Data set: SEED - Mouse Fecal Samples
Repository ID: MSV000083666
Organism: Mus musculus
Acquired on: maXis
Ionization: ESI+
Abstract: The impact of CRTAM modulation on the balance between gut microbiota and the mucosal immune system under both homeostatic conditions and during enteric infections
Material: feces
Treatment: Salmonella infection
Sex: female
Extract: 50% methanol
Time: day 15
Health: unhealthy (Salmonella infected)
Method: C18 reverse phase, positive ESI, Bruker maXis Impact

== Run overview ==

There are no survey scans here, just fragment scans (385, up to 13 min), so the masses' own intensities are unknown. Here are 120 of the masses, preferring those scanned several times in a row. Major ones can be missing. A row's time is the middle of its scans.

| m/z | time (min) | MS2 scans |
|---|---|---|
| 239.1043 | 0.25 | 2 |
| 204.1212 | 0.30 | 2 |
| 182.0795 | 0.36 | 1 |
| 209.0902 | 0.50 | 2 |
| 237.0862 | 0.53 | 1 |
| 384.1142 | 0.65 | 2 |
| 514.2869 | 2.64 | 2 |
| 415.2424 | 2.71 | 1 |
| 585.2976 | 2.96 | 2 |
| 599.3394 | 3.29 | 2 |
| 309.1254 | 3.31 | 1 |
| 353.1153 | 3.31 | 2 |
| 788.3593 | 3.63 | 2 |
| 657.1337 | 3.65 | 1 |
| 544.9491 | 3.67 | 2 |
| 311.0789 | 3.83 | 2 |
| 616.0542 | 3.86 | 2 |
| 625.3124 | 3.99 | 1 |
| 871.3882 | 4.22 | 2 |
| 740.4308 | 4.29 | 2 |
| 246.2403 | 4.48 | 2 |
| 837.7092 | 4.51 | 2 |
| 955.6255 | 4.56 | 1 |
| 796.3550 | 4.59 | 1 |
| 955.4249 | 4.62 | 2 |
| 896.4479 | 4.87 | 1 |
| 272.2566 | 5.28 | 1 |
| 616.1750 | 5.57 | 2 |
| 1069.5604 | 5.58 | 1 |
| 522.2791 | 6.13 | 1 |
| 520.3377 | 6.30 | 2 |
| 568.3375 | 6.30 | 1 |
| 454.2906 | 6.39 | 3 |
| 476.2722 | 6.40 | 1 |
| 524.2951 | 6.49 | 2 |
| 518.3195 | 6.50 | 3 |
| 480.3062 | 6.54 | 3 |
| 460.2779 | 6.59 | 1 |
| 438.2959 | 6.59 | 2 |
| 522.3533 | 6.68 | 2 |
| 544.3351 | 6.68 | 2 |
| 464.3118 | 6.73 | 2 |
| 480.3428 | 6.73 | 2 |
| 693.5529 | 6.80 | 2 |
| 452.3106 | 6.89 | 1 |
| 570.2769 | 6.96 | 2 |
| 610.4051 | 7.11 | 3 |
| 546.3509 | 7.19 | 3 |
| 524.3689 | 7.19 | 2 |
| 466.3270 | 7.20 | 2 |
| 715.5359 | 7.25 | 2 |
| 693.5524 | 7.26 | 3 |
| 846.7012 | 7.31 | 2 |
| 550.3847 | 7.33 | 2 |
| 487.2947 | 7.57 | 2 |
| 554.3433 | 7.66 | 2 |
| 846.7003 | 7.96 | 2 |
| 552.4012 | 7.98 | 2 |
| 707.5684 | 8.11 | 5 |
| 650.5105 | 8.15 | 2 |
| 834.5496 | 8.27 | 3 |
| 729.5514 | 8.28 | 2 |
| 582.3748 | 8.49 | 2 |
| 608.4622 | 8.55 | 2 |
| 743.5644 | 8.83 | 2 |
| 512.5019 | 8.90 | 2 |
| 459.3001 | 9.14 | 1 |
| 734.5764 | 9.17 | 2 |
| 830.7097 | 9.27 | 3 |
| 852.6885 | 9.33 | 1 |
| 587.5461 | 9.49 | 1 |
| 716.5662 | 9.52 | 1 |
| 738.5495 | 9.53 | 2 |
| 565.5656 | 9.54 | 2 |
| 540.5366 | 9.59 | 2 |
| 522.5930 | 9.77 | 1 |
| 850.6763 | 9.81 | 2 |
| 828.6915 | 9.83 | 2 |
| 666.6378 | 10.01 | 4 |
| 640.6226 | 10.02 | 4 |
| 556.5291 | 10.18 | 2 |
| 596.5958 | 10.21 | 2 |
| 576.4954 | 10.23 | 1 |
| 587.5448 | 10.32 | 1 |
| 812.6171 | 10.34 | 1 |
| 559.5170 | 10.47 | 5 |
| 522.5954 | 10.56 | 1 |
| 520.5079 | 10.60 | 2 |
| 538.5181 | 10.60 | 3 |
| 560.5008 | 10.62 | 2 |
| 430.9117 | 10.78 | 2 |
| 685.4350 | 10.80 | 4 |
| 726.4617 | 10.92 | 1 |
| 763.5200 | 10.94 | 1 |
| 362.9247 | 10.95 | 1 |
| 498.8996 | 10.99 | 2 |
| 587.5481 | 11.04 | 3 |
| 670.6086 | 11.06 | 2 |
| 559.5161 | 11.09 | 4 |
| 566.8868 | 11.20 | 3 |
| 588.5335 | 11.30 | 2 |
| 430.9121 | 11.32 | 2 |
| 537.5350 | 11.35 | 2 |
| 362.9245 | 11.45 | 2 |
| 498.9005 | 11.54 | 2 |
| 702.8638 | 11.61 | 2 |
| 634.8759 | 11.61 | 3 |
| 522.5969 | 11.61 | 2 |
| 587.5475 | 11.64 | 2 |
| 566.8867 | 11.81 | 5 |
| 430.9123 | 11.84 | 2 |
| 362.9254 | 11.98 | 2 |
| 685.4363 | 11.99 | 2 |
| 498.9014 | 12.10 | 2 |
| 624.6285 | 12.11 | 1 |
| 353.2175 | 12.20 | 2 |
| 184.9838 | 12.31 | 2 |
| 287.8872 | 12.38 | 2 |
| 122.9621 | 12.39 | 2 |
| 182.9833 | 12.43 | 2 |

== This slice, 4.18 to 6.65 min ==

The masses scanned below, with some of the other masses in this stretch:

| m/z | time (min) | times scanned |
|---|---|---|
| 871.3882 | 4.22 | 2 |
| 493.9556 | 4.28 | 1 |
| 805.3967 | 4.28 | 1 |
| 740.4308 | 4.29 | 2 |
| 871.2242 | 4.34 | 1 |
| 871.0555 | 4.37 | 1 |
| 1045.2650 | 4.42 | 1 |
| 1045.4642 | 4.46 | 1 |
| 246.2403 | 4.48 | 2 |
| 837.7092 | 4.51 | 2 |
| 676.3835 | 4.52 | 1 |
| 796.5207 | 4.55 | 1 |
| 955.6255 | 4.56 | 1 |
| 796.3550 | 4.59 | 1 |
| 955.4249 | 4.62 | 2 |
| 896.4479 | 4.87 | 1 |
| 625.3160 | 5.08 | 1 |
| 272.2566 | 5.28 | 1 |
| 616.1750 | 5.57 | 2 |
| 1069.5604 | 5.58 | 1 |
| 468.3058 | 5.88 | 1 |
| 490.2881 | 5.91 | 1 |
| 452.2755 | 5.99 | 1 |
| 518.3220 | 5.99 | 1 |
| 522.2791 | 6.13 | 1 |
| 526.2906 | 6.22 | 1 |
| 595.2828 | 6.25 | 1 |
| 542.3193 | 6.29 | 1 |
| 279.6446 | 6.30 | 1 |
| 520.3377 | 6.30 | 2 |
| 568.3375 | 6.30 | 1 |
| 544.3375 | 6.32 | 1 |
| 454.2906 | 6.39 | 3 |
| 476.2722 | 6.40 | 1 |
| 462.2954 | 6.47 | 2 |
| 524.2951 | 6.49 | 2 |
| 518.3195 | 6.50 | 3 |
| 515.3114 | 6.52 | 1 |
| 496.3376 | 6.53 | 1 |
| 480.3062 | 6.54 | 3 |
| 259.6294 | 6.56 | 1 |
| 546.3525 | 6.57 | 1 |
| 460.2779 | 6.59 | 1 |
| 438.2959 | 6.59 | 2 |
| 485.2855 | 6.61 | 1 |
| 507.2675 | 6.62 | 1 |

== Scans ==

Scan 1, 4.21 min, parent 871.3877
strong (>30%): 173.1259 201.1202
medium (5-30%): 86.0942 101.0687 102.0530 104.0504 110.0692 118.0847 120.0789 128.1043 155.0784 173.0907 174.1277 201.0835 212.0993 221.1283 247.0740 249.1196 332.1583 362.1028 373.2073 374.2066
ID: Low-mass fragments fit 120.0789 C8H10N+, 118.0847 C5H12NO2+. Commonly read as 120.0789 (phenylalanine immonium), though other structures fit. No formula scored well. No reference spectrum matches.

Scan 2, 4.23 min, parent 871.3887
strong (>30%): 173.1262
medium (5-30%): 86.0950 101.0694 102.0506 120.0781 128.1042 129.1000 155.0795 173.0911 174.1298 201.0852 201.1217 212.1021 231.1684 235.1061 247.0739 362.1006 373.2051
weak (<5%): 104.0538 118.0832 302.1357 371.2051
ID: Low-mass fragments fit 101.0694 C4H9N2O+, 86.0950 C5H12N+. Commonly read as 86.0950 (leucine or isoleucine immonium), though other structures fit. No formula scored well. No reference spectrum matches.

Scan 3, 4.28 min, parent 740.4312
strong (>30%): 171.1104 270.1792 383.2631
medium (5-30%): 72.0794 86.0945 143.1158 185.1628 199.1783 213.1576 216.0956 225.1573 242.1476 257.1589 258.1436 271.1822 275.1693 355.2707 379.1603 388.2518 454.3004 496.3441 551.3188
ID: Low-mass fragments fit 72.0794 C4H10N+. No formula scored well. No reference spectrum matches.

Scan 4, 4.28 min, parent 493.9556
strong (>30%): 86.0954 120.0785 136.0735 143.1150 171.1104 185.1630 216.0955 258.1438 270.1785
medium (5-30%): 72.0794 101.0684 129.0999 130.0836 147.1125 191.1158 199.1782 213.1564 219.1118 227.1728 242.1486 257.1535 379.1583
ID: Low-mass fragments fit 86.0954 C5H12N+, 72.0794 C4H10N+. Commonly read as 86.0954 (leucine or isoleucine immonium), though other structures fit. No formula scored well. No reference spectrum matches.

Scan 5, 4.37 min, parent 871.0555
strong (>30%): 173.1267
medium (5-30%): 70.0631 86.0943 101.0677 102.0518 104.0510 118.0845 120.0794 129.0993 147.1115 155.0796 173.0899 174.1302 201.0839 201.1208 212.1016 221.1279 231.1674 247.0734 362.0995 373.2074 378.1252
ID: Low-mass fragments fit 173.0899 C7H13N2O3+, 147.1115 C6H15N2O2+, 120.0794 C8H10N+, 118.0845 C5H12NO2+. Commonly read as 120.0794 (phenylalanine immonium), though other structures fit. No formula scored well. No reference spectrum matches.

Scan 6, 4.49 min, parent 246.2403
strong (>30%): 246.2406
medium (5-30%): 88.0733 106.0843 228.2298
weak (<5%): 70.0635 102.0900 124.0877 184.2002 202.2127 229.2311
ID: Composition C14H32NO2+; not identified further. This scan alone may not settle the call.

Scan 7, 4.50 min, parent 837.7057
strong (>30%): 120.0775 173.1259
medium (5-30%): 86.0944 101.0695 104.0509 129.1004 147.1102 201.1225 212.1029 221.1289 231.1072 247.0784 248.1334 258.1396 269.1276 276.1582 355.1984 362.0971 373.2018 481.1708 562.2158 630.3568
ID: Low-mass fragments fit 101.0695 C4H9N2O+. No formula scored well. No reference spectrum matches.

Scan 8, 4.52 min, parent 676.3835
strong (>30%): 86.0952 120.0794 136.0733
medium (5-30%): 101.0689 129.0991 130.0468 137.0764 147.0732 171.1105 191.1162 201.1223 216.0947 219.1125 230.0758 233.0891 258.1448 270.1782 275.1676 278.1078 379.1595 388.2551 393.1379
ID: Low-mass fragments fit 120.0794 C8H10N+, 86.0952 C5H12N+. Commonly read as 120.0794 (phenylalanine immonium), 86.0952 (leucine or isoleucine immonium), though other structures fit. No formula scored well. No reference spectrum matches.

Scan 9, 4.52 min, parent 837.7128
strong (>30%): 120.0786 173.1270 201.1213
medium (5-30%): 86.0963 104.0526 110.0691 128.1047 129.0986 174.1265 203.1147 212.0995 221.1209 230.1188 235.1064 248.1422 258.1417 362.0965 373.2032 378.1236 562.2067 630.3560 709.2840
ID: Low-mass fragments fit 174.1265 C12H16N+, 86.0963 C5H12N+. No formula scored well. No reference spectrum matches.

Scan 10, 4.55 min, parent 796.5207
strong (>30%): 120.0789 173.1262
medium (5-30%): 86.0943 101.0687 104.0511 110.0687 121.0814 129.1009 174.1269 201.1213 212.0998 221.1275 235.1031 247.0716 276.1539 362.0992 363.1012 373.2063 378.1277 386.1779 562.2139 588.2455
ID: Low-mass fragments fit 120.0789 C8H10N+. Commonly read as 120.0789 (phenylalanine immonium), though other structures fit. No formula scored well. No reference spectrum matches.

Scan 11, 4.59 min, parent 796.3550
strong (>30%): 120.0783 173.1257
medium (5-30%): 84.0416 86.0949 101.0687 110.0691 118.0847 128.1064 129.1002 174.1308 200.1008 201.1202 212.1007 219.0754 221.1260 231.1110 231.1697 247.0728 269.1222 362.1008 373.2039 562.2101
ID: Low-mass fragments fit 128.1064 C7H14NO+, 118.0847 C5H12NO2+, 86.0949 C5H12N+. No formula scored well. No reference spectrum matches.

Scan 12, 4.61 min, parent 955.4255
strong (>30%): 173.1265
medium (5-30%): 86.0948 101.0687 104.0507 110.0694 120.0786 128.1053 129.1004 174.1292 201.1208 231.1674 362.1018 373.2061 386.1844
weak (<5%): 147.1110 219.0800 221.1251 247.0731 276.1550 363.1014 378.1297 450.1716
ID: Low-mass fragments fit 110.0694 C5H8N3+, 86.0948 C5H12N+. No formula scored well. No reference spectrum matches.

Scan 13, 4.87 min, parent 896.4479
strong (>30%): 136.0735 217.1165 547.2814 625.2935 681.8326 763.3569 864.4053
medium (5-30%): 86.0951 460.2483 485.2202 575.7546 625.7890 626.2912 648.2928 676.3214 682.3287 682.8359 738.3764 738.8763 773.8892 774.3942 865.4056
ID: Mass differences fit CH5N to 865.4056. Low-mass fragments fit 86.0951 C5H12N+. Commonly read as 86.0951 (leucine or isoleucine immonium), though other structures fit. No formula scored well. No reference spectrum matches.

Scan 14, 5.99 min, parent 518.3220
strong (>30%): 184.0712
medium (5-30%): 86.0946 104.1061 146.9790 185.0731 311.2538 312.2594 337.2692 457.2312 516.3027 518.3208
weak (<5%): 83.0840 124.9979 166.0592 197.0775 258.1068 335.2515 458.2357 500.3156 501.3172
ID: Likely the lipid LPC 18:3 (C26H48NO7P, [M+H]+).
Peaks:
518.3208 C26H49NO7P+ (precursor)
337.2692 C21H37O3+
311.2538 C19H35O3+
258.1068 C8H21NO6P+
184.0712 C5H15NO4P+
124.9979 C2H6O4P+
104.1061 C5H14NO+

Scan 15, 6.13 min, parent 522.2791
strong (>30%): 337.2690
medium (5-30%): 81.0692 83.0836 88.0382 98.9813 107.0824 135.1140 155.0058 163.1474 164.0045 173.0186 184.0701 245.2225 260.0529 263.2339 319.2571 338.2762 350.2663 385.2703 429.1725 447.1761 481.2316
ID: Tentatively the lipid LPS 18:2 (C24H44NO9P, [M+H]+). This scan alone may not settle the call.
Peaks:
350.2663 C21H36NO3+
337.2690 C21H37O3+
263.2339 C18H31O+
260.0529 C13H10NO5+
173.0186 C3H10O6P+
163.1474 C12H19+
88.0382 C3H6NO2+
81.0692 C6H9+

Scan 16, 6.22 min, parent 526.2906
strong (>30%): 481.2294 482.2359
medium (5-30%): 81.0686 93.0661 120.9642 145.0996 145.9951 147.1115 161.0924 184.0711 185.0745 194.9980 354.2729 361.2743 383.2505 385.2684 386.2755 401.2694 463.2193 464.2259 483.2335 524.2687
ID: Mass differences fit C2H7N to 481.2294, C2H8NO4P to 385.2684. Low-mass fragments fit 147.1115 C6H15N2O2+, 145.0996 C11H13+, 81.0686 C6H9+. No formula scored well. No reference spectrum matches.

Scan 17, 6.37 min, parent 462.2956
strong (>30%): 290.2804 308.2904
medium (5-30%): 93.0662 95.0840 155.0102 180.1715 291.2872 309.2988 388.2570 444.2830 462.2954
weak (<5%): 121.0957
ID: Likely the lipid LPE O-18:3 (C23H44NO6P, [M+H]+).
Peaks:
462.2954 C23H45NO6P+ (precursor)
444.2830 C23H43NO5P+
388.2570 C20H39NO4P+
308.2904 C20H38NO+
290.2804 C20H36N+
95.0840 C7H11+

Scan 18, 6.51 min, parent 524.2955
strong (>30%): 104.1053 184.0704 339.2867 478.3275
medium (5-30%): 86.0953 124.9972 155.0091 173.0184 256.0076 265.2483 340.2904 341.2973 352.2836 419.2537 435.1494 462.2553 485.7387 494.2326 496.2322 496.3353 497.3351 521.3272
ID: Best ion formula, uncertain: C24H47NO9P+. The call may need more than this one scan.
Peaks:
462.2553 C22H41NO7P+
419.2537 C21H40O6P+
352.2836 C21H38NO3+
339.2867 C21H39O3+
155.0091 C3H8O5P+
104.1053 C5H14NO+
86.0953 C5H12N+

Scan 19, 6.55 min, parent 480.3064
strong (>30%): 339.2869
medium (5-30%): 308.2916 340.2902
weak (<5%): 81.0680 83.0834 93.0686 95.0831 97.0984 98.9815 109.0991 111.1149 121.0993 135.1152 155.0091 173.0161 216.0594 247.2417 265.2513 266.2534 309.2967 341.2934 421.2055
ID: LPE 18:1, C23H46NO7P, [M+H]+; lysophosphatidylethanolamine by its class-specific fragments.
Peaks:
339.2869 C21H39O3+
308.2916 C20H38NO+
155.0091 C3H8O5P+

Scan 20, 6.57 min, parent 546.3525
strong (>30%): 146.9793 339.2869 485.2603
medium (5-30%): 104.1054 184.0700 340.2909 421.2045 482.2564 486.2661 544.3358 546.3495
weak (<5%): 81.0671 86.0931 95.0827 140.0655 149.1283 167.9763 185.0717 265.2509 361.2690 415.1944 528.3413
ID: Composition C28H53NO7P+; not identified further.

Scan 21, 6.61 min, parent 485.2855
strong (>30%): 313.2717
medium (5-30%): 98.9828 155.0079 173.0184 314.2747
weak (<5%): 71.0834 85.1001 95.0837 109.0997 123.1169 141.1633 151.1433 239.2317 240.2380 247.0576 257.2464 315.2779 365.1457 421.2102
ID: Lipid LPG 16:0 (C22H45O9P, [M+H]+), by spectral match. Class: lysophosphatidylglycerol.
Peaks:
313.2717 C19H37O3+
257.2464 C16H33O2+
109.0997 C8H13+

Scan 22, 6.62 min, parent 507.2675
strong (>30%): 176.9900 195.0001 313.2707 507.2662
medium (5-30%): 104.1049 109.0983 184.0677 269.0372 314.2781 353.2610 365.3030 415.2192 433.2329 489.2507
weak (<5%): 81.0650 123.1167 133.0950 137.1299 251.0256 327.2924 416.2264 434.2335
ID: Elutes with scan 21, and the two masses fit one molecule, C22H45O9P, as [M+H]+ there and [M+Na]+ here. [M+Na]+ of LPG 16:0, C22H45O9P.
Peaks:
507.2662 C22H45NaO9P+ (precursor)
433.2329 C21H38O7P+
313.2707 C19H37O3+
251.0256 C6H13NaO7P+
195.0001 C3H9NaO6P+
176.9900 C3H7NaO5P+
123.1167 C9H15+

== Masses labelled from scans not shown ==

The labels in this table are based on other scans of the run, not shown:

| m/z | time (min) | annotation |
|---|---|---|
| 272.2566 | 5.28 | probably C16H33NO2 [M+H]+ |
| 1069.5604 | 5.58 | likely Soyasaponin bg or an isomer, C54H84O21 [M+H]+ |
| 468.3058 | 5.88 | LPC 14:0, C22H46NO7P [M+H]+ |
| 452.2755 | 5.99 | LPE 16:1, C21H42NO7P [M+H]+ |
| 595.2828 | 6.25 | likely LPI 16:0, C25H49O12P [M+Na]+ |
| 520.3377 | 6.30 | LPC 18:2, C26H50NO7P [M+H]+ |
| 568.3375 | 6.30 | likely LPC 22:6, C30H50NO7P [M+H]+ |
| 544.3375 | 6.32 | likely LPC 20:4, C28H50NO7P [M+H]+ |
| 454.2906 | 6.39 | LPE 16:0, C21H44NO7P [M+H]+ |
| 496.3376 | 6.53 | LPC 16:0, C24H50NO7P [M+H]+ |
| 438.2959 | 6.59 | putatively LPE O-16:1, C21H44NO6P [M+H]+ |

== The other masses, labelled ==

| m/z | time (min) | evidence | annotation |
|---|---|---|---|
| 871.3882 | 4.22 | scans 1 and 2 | unlabelled |
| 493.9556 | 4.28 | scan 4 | unlabelled |
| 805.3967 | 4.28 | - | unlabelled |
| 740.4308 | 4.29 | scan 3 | unlabelled |
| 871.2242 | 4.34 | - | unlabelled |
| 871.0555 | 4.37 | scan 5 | unlabelled |
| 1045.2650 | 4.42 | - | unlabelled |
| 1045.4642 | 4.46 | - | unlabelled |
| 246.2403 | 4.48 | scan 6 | probably C14H32NO2+ |
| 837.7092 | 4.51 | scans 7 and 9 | unlabelled |
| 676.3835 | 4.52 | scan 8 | unlabelled |
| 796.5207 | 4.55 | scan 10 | unlabelled |
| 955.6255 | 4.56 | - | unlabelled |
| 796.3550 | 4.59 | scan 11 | unlabelled |
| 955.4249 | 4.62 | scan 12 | unlabelled |
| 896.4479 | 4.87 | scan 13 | unlabelled |
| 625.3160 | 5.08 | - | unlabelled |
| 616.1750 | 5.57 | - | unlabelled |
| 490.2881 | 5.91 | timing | probably [M+Na]+ of the molecule that gives 468.3058 (LPC 14:0) |
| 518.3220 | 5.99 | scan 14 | likely LPC 18:3, C26H48NO7P [M+H]+ |
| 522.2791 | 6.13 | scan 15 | tentatively LPS 18:2, C24H44NO9P [M+H]+ |
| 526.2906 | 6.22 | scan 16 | unlabelled |
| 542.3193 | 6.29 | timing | probably [M+Na]+ of the molecule that gives 520.3377 (LPC 18:2) |
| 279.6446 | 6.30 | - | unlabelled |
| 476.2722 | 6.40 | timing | probably [M+Na]+ of the molecule that gives 454.2906 (LPE 16:0) |
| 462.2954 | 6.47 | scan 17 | likely LPE O-18:3, C23H44NO6P [M+H]+ |
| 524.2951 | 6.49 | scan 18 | tentatively C24H47NO9P+ |
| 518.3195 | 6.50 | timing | probably [M+Na]+ of the molecule that gives 496.3376 (LPC 16:0) |
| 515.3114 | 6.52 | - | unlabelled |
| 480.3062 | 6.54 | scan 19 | LPE 18:1, C23H46NO7P [M+H]+ |
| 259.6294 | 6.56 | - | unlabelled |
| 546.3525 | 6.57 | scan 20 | probably C28H53NO7P+ |
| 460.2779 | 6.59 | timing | probably [M+Na]+ of the molecule that gives 438.2959 (putatively LPE O-16:1) |
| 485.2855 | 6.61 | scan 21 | putatively LPG 16:0, C22H45O9P [M+H]+ |
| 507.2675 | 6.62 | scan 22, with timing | probably [M+Na]+ of the molecule that gives 485.2855 (putatively LPG 16:0) |

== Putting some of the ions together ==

- At 5.88 min, 2 masses probably come from one molecule, LPC 14:0 (C22H46NO7P): 468.3058 [M+H]+ and 490.2881 [M+Na]+.
- At 6.30 min, 2 masses probably come from one molecule, LPC 18:2 (C26H50NO7P): 520.3377 [M+H]+ and 542.3193 [M+Na]+.
- At 6.39 min, 2 masses probably come from one molecule, LPE 16:0 (C21H44NO7P): 454.2906 [M+H]+ and 476.2722 [M+Na]+.
- At 6.53 min, 2 masses probably come from one molecule, LPC 16:0 (C24H50NO7P): 496.3376 [M+H]+ and 518.3195 [M+Na]+.
- At 6.59 min, 2 masses probably come from one molecule, putatively LPE O-16:1 (C21H44NO6P): 438.2959 [M+H]+ and 460.2779 [M+Na]+.
- At 6.61 min, 2 masses probably come from one molecule, putatively LPG 16:0 (C22H45O9P): 485.2855 [M+H]+ and 507.2675 [M+Na]+.